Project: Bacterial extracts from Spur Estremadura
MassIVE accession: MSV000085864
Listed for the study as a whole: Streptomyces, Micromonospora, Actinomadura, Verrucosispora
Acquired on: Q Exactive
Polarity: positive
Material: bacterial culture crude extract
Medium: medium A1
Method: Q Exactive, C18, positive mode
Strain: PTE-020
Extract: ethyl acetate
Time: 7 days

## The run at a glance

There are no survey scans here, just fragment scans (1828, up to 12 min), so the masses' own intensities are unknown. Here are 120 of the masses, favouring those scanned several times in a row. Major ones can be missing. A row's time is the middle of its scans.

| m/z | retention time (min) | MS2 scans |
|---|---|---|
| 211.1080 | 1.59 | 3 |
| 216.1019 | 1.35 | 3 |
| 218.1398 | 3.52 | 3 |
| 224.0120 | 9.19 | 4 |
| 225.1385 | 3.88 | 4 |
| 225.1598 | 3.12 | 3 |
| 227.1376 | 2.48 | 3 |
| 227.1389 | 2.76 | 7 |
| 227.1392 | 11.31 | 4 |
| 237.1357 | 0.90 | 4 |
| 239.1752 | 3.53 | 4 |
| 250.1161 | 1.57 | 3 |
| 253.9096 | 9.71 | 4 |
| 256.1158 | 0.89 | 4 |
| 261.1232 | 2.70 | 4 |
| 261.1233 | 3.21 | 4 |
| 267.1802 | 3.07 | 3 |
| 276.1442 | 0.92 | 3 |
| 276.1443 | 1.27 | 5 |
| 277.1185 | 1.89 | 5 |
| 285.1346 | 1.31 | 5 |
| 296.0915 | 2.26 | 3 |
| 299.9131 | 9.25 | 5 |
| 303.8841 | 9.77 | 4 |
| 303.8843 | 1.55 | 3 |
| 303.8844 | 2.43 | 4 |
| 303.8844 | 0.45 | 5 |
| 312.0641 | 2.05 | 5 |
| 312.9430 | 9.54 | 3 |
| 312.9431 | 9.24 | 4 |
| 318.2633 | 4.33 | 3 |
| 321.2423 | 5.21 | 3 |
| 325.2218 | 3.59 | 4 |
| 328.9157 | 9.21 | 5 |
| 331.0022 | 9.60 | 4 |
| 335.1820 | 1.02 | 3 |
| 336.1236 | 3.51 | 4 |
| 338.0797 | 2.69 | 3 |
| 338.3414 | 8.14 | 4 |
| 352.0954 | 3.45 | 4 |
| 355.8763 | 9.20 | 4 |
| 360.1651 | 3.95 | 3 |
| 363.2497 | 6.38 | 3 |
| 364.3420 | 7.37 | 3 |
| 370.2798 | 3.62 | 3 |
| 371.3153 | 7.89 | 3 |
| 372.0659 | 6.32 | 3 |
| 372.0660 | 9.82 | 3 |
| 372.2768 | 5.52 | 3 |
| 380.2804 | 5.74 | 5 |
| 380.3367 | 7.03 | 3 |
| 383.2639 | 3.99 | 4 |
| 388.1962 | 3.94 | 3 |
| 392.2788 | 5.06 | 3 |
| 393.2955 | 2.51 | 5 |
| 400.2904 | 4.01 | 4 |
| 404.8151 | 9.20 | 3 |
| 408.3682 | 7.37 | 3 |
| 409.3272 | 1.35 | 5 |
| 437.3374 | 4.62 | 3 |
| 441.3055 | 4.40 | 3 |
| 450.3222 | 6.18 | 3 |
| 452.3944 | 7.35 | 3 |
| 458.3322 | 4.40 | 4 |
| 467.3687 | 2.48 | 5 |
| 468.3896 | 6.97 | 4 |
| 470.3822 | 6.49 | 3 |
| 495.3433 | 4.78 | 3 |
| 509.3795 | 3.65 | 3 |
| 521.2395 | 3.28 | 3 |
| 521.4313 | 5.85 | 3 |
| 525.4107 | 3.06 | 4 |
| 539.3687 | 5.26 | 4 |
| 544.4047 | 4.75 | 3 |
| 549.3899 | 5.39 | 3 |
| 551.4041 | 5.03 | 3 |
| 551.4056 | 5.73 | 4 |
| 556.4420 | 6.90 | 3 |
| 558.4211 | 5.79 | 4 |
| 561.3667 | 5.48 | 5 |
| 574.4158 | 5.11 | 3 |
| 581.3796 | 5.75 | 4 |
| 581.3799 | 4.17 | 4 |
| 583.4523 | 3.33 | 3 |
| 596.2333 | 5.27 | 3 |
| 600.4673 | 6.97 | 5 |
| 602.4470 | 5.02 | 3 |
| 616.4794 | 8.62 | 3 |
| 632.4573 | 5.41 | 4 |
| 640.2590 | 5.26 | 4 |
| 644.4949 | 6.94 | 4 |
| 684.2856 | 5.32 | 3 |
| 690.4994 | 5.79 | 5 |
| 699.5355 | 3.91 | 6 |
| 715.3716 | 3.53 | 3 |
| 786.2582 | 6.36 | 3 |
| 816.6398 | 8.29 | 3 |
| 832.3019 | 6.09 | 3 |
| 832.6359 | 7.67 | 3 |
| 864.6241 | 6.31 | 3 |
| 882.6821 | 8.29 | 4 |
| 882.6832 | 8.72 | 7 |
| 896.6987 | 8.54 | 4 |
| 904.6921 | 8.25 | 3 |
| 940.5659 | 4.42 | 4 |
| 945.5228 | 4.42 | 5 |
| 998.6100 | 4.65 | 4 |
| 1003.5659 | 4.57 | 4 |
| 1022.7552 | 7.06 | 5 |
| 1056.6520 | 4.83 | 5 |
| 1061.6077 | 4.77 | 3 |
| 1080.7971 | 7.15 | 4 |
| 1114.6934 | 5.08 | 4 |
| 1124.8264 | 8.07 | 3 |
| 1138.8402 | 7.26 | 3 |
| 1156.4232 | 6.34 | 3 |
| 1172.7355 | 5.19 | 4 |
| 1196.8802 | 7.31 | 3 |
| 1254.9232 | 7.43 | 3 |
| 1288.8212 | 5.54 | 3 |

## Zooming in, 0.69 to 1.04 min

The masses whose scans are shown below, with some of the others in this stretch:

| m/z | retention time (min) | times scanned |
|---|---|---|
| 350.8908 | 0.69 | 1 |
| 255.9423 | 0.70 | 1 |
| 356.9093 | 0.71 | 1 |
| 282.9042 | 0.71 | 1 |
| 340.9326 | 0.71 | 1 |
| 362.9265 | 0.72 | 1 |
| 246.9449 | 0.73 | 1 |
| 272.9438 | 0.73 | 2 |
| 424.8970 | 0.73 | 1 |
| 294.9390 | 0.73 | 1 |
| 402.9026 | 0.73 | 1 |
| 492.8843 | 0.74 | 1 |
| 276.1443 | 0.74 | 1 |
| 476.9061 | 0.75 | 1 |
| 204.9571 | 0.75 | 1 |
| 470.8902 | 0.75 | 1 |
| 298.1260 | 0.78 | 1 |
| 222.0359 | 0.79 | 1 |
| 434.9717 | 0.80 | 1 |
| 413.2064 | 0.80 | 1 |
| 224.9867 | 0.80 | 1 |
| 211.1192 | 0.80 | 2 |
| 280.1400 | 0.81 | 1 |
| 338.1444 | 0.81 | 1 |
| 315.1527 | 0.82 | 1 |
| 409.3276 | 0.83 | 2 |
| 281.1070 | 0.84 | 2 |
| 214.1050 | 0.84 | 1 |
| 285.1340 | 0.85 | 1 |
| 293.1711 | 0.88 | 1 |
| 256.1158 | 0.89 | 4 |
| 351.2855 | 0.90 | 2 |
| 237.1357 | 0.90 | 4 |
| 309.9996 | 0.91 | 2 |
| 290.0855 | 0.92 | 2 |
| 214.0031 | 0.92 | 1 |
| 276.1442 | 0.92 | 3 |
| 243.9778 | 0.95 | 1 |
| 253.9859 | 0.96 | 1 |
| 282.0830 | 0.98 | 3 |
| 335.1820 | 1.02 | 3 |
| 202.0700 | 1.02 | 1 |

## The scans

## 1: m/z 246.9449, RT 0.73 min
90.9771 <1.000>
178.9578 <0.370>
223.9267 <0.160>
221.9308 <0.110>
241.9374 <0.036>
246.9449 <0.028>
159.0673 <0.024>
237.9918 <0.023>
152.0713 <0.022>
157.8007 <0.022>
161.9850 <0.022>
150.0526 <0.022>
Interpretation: Reads as inorganic or metal-containing ion.

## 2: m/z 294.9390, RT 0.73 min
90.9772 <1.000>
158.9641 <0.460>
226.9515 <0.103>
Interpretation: Reads as salt cluster ion.

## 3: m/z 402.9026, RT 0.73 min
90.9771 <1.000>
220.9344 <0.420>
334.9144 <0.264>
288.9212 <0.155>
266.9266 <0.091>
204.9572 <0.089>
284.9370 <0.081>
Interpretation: Reads as inorganic or metal-containing ion.

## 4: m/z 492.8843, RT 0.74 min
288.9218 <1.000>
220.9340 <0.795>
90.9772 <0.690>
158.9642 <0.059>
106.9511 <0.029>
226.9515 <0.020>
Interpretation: Reads as inorganic or metal-containing ion.

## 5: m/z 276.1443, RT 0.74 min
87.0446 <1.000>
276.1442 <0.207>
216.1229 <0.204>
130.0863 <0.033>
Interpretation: [M+H]+ of C12H21NO6, probably 2-[bis(2-acetyloxyethyl)amino]ethyl acetate, CC(=O)OCCN(CCOC(C)=O)CCOC(C)=O. Class: Carboxylic acids and derivatives.
Candidates for C12H21NO6 [M+H]+, with the chance of each: 2-[bis(2-acetyloxyethyl)amino]ethyl acetate, CC(=O)OCCN(CCOC(C)=O)CCOC(C)=O: 76%; something else: 24%
Fragment ions: 87.0446 = C4H7O2+; 216.1229 = C10H18NO4+ (loss of C2H4O2); 276.1442 = C12H22NO6+ precursor

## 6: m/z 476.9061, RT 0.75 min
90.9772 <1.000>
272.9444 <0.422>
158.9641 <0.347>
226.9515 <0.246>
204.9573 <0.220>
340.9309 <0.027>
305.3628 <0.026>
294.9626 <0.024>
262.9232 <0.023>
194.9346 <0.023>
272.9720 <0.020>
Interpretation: Reads as inorganic or metal-containing ion.

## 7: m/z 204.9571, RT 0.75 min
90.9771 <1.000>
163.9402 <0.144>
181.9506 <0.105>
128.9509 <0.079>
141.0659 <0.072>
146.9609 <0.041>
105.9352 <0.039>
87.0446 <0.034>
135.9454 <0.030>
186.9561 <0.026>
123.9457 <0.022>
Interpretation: Reads as inorganic or metal-containing ion.

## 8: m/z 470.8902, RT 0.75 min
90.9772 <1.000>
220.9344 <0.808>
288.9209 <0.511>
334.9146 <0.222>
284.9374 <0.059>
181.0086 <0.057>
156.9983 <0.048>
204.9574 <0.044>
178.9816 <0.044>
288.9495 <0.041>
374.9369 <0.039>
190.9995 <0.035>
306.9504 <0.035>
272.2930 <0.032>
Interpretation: Reads as inorganic or metal-containing ion.

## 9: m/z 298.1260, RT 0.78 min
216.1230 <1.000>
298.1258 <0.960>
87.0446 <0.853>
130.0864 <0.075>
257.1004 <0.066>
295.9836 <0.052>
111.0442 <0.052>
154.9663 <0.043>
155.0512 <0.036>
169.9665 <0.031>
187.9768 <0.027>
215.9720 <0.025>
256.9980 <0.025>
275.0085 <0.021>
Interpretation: Elutes with scan 5, and the two masses fit one molecule, C12H21NO6, as [M+H]+ there and [M+Na]+ here. Tentatively 2-[bis(2-acetyloxyethyl)amino]ethyl acetate, CC(=O)OCCN(CCOC(C)=O)CCOC(C)=O (C12H21NO6, [M+Na]+).
Candidates for C12H21NO6 [M+Na]+, with the chance of each: 2-[bis(2-acetyloxyethyl)amino]ethyl acetate, CC(=O)OCCN(CCOC(C)=O)CCOC(C)=O: 67%; something else: 33%
Fragment ions: 87.0446 = C4H7O2+; 111.0442 = C6H7O2+; 130.0864 = C6H12NO2+; 216.1230 = C10H18NO4+ (loss of C2H3NaO2); 257.1004 = C10H18NaO6+ (loss of C2H3N); 298.1258 = C12H21NNaO6+ precursor

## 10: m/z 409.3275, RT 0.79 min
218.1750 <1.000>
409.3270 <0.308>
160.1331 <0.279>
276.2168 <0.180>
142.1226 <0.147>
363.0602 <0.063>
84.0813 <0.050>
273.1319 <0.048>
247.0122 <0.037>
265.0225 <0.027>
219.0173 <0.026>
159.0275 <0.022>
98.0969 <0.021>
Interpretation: C20H45N2O6+; most likely C20H44N2O6 as [M+H]+. No structure assigned.
Candidates for C20H44N2O6 [M+H]+, with the chance of each: CC(O)COC(C)CN(CCN(CC(C)O)CC(C)OCC(C)O)CC(C)O (in silico): 10%; something else: 90%
Fragment ions: 84.0813 = C5H10N+; 142.1226 = C8H16NO+; 160.1331 = C8H18NO2+; 218.1750 = C11H24NO3+; 276.2168 = C14H30NO4+; 409.3270 = C20H45N2O6+ precursor

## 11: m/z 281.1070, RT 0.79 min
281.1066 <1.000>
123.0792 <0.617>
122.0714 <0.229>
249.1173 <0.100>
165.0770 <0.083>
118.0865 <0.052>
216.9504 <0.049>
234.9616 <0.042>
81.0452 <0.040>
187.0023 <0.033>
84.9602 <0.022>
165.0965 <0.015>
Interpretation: C12H17N4O2S+; most likely C12H16N4O2S as [M+H]+. No structure assigned.
Candidates, with the chance of each: Cc1ncc(Cn2c(C)c(CCO)sc2=O)c(N)n1 as [M+H]+: 44%; Cc1ncc(C[n+]2csc(CCOO)c2C)c(N)n1 as [M]+: 17%; something else: 39%
Fragment ions: 81.0452 = C4H5N2+; 118.0865 = C5H12NO2+; 122.0714 = C6H8N3+; 123.0792 = C6H9N3+•; 165.0770 = C7H9N4O+; 281.1066 = C12H17N4O2S+ precursor

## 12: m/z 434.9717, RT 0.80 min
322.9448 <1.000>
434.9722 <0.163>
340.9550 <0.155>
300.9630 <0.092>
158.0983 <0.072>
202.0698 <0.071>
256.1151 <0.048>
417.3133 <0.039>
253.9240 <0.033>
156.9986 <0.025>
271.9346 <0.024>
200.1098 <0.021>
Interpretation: Reads as inorganic or metal-containing ion.

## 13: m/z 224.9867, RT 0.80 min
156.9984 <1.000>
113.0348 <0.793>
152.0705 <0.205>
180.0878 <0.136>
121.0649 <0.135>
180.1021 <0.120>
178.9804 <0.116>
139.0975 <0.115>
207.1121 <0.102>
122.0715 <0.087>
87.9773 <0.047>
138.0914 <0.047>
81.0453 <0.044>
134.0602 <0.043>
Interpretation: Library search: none. No formula scored well. Mass differences fit CH2O2 to 178.9804.

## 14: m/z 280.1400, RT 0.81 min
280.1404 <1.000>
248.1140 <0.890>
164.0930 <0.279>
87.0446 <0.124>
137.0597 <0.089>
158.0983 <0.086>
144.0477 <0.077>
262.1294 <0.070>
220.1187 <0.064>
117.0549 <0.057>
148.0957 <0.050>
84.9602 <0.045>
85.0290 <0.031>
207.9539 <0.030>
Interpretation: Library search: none. No formula scored well. Mass differences fit CH4O to 248.1140. Low-mass fragments fit 117.0549 C5H9O3+, 87.0446 C4H7O2+.

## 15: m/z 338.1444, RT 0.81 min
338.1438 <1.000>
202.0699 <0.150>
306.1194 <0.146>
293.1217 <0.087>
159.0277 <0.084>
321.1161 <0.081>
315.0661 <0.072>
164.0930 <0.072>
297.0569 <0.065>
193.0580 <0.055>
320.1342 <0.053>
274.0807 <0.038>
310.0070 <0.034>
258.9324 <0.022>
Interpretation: Ion formula C12H21N5NaO5+; adduct and structure open. A better scan would help confirm this.
Fragment ions: 159.0277 = C5H4N4NaO+; 164.0930 = C7H10N5+; 193.0580 = C7H10N2NaO3+; 293.1217 = C11H18N4NaO4+ (loss of CH3NO); 320.1342 = C12H19N5NaO4+ (loss of H2O); 321.1161 = C12H18N4NaO5+ (loss of NH3); 338.1438 = C12H21N5NaO5+ precursor

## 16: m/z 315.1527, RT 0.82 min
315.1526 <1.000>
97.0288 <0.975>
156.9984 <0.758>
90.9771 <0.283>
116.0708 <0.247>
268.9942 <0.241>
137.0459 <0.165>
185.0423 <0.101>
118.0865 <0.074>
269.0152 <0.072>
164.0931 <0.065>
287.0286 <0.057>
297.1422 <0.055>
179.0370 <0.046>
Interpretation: Tentative composition C12H24N2NaO6+. This ion alone may not settle the call.
Fragment ions: 97.0288 = C5H5O2+; 116.0708 = C5H10NO2+; 118.0865 = C5H12NO2+; 185.0423 = C6H10NaO5+; 297.1422 = C12H22N2NaO5+ (loss of H2O); 315.1526 = C12H24N2NaO6+ precursor

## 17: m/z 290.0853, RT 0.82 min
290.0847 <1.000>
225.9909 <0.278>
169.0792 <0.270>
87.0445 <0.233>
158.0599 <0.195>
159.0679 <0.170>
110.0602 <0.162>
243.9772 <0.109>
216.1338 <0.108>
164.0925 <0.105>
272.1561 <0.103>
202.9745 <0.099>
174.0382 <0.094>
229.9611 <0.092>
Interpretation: Tentative composition C10H13N5NaO4+. This ion alone may not settle the call.

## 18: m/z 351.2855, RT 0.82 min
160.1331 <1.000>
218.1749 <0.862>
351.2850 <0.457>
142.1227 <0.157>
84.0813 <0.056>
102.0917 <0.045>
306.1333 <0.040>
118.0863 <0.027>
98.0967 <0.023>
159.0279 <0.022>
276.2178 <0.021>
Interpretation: Tentatively CC(O)COC(C)CN(CCN(CC(C)O)CC(C)O)CC(C)O (C17H38N2O5, [M+H]+).
Candidates for C17H38N2O5 [M+H]+, with the chance of each: CC(O)COC(C)CN(CCN(CC(C)O)CC(C)O)CC(C)O: 62%; something else: 38%
Fragment ions: 84.0813 = C5H10N+; 102.0917 = C5H12NO+; 142.1227 = C8H16NO+; 160.1331 = C8H18NO2+; 218.1749 = C11H24NO3+; 351.2850 = C17H39N2O5+ precursor

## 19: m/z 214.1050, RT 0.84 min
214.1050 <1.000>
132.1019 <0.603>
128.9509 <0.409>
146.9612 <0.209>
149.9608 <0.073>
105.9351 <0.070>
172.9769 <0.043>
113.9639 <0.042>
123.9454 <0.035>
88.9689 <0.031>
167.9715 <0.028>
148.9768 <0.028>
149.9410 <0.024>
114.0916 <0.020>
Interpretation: Tentative composition C8H17NNaO4+.

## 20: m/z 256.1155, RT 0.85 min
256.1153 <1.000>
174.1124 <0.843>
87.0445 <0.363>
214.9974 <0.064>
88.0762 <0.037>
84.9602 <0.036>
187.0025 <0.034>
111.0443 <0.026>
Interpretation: Tentatively 2-[2-acetyloxyethyl(2-hydroxyethyl)amino]ethyl acetate, CC(=O)OCCN(CCO)CCOC(C)=O (C10H19NO5, [M+Na]+). Class: Carboxylic acids and derivatives. This ion alone may not settle the call.
Fragment ions: 87.0445 = C4H7O2+; 88.0762 = C4H10NO+; 174.1124 = C8H16NO3+ (loss of C2H3NaO2); 256.1153 = C10H19NNaO5+ precursor

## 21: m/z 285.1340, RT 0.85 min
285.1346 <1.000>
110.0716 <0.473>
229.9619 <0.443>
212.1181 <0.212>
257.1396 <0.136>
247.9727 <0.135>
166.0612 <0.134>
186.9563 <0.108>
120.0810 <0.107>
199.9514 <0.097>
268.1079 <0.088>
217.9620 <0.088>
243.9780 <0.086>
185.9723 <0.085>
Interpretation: Ion formula C15H17N4O2+; adduct and structure open. A better scan would help confirm this.

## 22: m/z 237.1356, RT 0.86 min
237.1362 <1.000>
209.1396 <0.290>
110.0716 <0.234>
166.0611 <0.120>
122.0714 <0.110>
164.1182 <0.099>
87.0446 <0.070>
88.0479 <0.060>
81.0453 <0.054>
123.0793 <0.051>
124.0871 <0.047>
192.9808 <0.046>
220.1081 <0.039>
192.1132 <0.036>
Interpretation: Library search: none. Formula candidates: C11H17N4O2+, score 0.73. If C11H17N4O2+: fragment formulas: 220.1081 C11H14N3O2+, 209.1396 C10H17N4O+, 192.1132 C10H14N3O+, 166.0611 C7H8N3O2+, 164.1182 C9H14N3+, 124.0871 C6H10N3+, 122.0714 C6H8N3+, 110.0716 C5H8N3+, 87.0446 C4H7O2+, 81.0453 C4H5N2+. Mass differences fit NH3 to 220.1081, CO to 209.1396, CH3NO to 192.1132.

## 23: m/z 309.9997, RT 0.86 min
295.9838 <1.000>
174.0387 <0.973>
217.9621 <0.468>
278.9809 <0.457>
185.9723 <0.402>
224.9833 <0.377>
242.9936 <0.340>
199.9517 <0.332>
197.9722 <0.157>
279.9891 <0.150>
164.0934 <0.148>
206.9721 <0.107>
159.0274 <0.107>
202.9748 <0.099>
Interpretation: Reads as inorganic or metal-containing ion.

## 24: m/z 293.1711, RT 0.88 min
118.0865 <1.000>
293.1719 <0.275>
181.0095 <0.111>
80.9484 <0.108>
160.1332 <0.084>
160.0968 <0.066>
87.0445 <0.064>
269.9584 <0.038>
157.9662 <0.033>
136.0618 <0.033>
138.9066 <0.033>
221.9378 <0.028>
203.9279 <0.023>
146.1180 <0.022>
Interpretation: Tentative composition C12H25N2O6+. This ion alone may not settle the call.
Fragment ions: 87.0445 = C4H7O2+; 118.0865 = C5H12NO2+; 160.0968 = C7H14NO3+; 160.1332 = C8H18NO2+; 293.1719 = C12H25N2O6+ precursor

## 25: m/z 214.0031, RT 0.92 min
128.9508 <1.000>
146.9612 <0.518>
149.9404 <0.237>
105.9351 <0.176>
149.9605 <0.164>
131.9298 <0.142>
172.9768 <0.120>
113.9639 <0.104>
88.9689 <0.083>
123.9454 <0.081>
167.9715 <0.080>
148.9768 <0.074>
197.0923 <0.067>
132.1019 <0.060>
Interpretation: Reads as inorganic or metal-containing ion.

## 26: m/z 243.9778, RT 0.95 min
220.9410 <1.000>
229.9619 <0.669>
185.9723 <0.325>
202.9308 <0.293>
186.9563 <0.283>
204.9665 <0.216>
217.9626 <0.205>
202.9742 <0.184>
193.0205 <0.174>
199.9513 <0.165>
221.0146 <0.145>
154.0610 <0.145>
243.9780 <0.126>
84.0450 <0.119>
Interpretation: Reads as inorganic or metal-containing ion.

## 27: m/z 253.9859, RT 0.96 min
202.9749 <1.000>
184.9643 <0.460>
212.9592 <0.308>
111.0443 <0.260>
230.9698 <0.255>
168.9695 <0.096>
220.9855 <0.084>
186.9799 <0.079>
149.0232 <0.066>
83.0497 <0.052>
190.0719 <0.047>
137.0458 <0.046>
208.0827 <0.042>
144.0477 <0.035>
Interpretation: Reads as inorganic or metal-containing ion.

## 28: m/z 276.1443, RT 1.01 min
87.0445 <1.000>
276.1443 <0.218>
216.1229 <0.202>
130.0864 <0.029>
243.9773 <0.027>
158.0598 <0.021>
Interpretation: [M+H]+ of C12H21NO6, probably 2-[bis(2-acetyloxyethyl)amino]ethyl acetate, CC(=O)OCCN(CCOC(C)=O)CCOC(C)=O.
Candidates for C12H21NO6 [M+H]+, with the chance of each: 2-[bis(2-acetyloxyethyl)amino]ethyl acetate, CC(=O)OCCN(CCOC(C)=O)CCOC(C)=O: 76%; something else: 24%
Fragment ions: 87.0445 = C4H7O2+; 216.1229 = C10H18NO4+ (loss of C2H4O2); 276.1443 = C12H22NO6+ precursor

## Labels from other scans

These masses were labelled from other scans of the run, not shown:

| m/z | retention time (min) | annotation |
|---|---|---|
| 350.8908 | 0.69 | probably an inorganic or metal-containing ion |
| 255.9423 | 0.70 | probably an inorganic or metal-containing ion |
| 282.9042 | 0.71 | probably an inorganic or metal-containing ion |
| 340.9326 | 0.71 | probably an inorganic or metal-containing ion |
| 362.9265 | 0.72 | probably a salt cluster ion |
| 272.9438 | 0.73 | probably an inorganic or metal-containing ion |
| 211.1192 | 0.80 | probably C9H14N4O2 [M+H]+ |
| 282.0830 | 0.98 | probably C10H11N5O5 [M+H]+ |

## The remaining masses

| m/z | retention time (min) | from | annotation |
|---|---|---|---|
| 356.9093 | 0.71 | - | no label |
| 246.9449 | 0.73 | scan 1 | probably an inorganic or metal-containing ion |
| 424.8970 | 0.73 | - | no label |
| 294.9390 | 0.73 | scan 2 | probably a salt cluster ion |
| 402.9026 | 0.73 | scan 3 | probably an inorganic or metal-containing ion |
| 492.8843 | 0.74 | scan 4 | probably an inorganic or metal-containing ion |
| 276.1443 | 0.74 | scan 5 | likely 2-[bis(2-acetyloxyethyl)amino]ethyl acetate, C12H21NO6 [M+H]+, usually a lab contaminant |
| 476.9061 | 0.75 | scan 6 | probably an inorganic or metal-containing ion |
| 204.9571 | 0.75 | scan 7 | probably an inorganic or metal-containing ion |
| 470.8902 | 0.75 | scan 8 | probably an inorganic or metal-containing ion |
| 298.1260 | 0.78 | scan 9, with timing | probably [M+Na]+ of the molecule that gives 276.1443 (likely 2-[bis(2-acetyloxyethyl)amino]ethyl acetate), usually a lab contaminant |
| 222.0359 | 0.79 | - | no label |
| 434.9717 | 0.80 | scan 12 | probably an inorganic or metal-containing ion |
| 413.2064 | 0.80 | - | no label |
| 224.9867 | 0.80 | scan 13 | no label |
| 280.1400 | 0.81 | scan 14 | no label |
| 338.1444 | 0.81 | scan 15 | probably C12H21N5NaO5+ |
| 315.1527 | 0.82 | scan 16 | tentatively C12H24N2NaO6+ |
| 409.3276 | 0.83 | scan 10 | probably C20H44N2O6 [M+H]+ |
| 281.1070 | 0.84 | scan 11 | probably C12H16N4O2S [M+H]+ |
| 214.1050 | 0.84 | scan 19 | tentatively C8H17NNaO4+ |
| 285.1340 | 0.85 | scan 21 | probably C15H17N4O2+ |
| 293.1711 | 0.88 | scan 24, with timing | probably [M+NH4]+ of the molecule that gives 276.1442 (likely 2-[bis(2-acetyloxyethyl)amino]ethyl acetate), usually a lab contaminant |
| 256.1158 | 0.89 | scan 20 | tentatively 2-[2-acetyloxyethyl(2-hydroxyethyl)amino]ethyl acetate, C10H19NO5 [M+Na]+ |
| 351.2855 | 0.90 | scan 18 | tentatively CC(O)COC(C)CN(CCN(CC(C)O)CC(C)O)CC(C)O, C17H38N2O5 [M+H]+, usually a lab contaminant |
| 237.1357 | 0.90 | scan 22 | no label |
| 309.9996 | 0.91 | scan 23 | probably an inorganic or metal-containing ion |
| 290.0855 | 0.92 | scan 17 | tentatively C10H13N5NaO4+ |
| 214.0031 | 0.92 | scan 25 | probably an inorganic or metal-containing ion |
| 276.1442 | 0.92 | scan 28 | likely 2-[bis(2-acetyloxyethyl)amino]ethyl acetate, C12H21NO6 [M+H]+, usually a lab contaminant |
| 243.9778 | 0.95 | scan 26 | probably an inorganic or metal-containing ion |
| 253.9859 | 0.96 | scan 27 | probably an inorganic or metal-containing ion |
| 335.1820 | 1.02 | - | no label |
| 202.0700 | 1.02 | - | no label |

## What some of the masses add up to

- At 0.74 min, 2 masses probably come from one molecule, likely 2-[bis(2-acetyloxyethyl)amino]ethyl acetate (C12H21NO6), usually a lab contaminant: 276.1443 [M+H]+ and 298.1260 [M+Na]+.
- At 0.92 min, 2 masses probably come from one molecule, likely 2-[bis(2-acetyloxyethyl)amino]ethyl acetate (C12H21NO6), usually a lab contaminant: 276.1442 [M+H]+ and 293.1711 [M+NH4]+.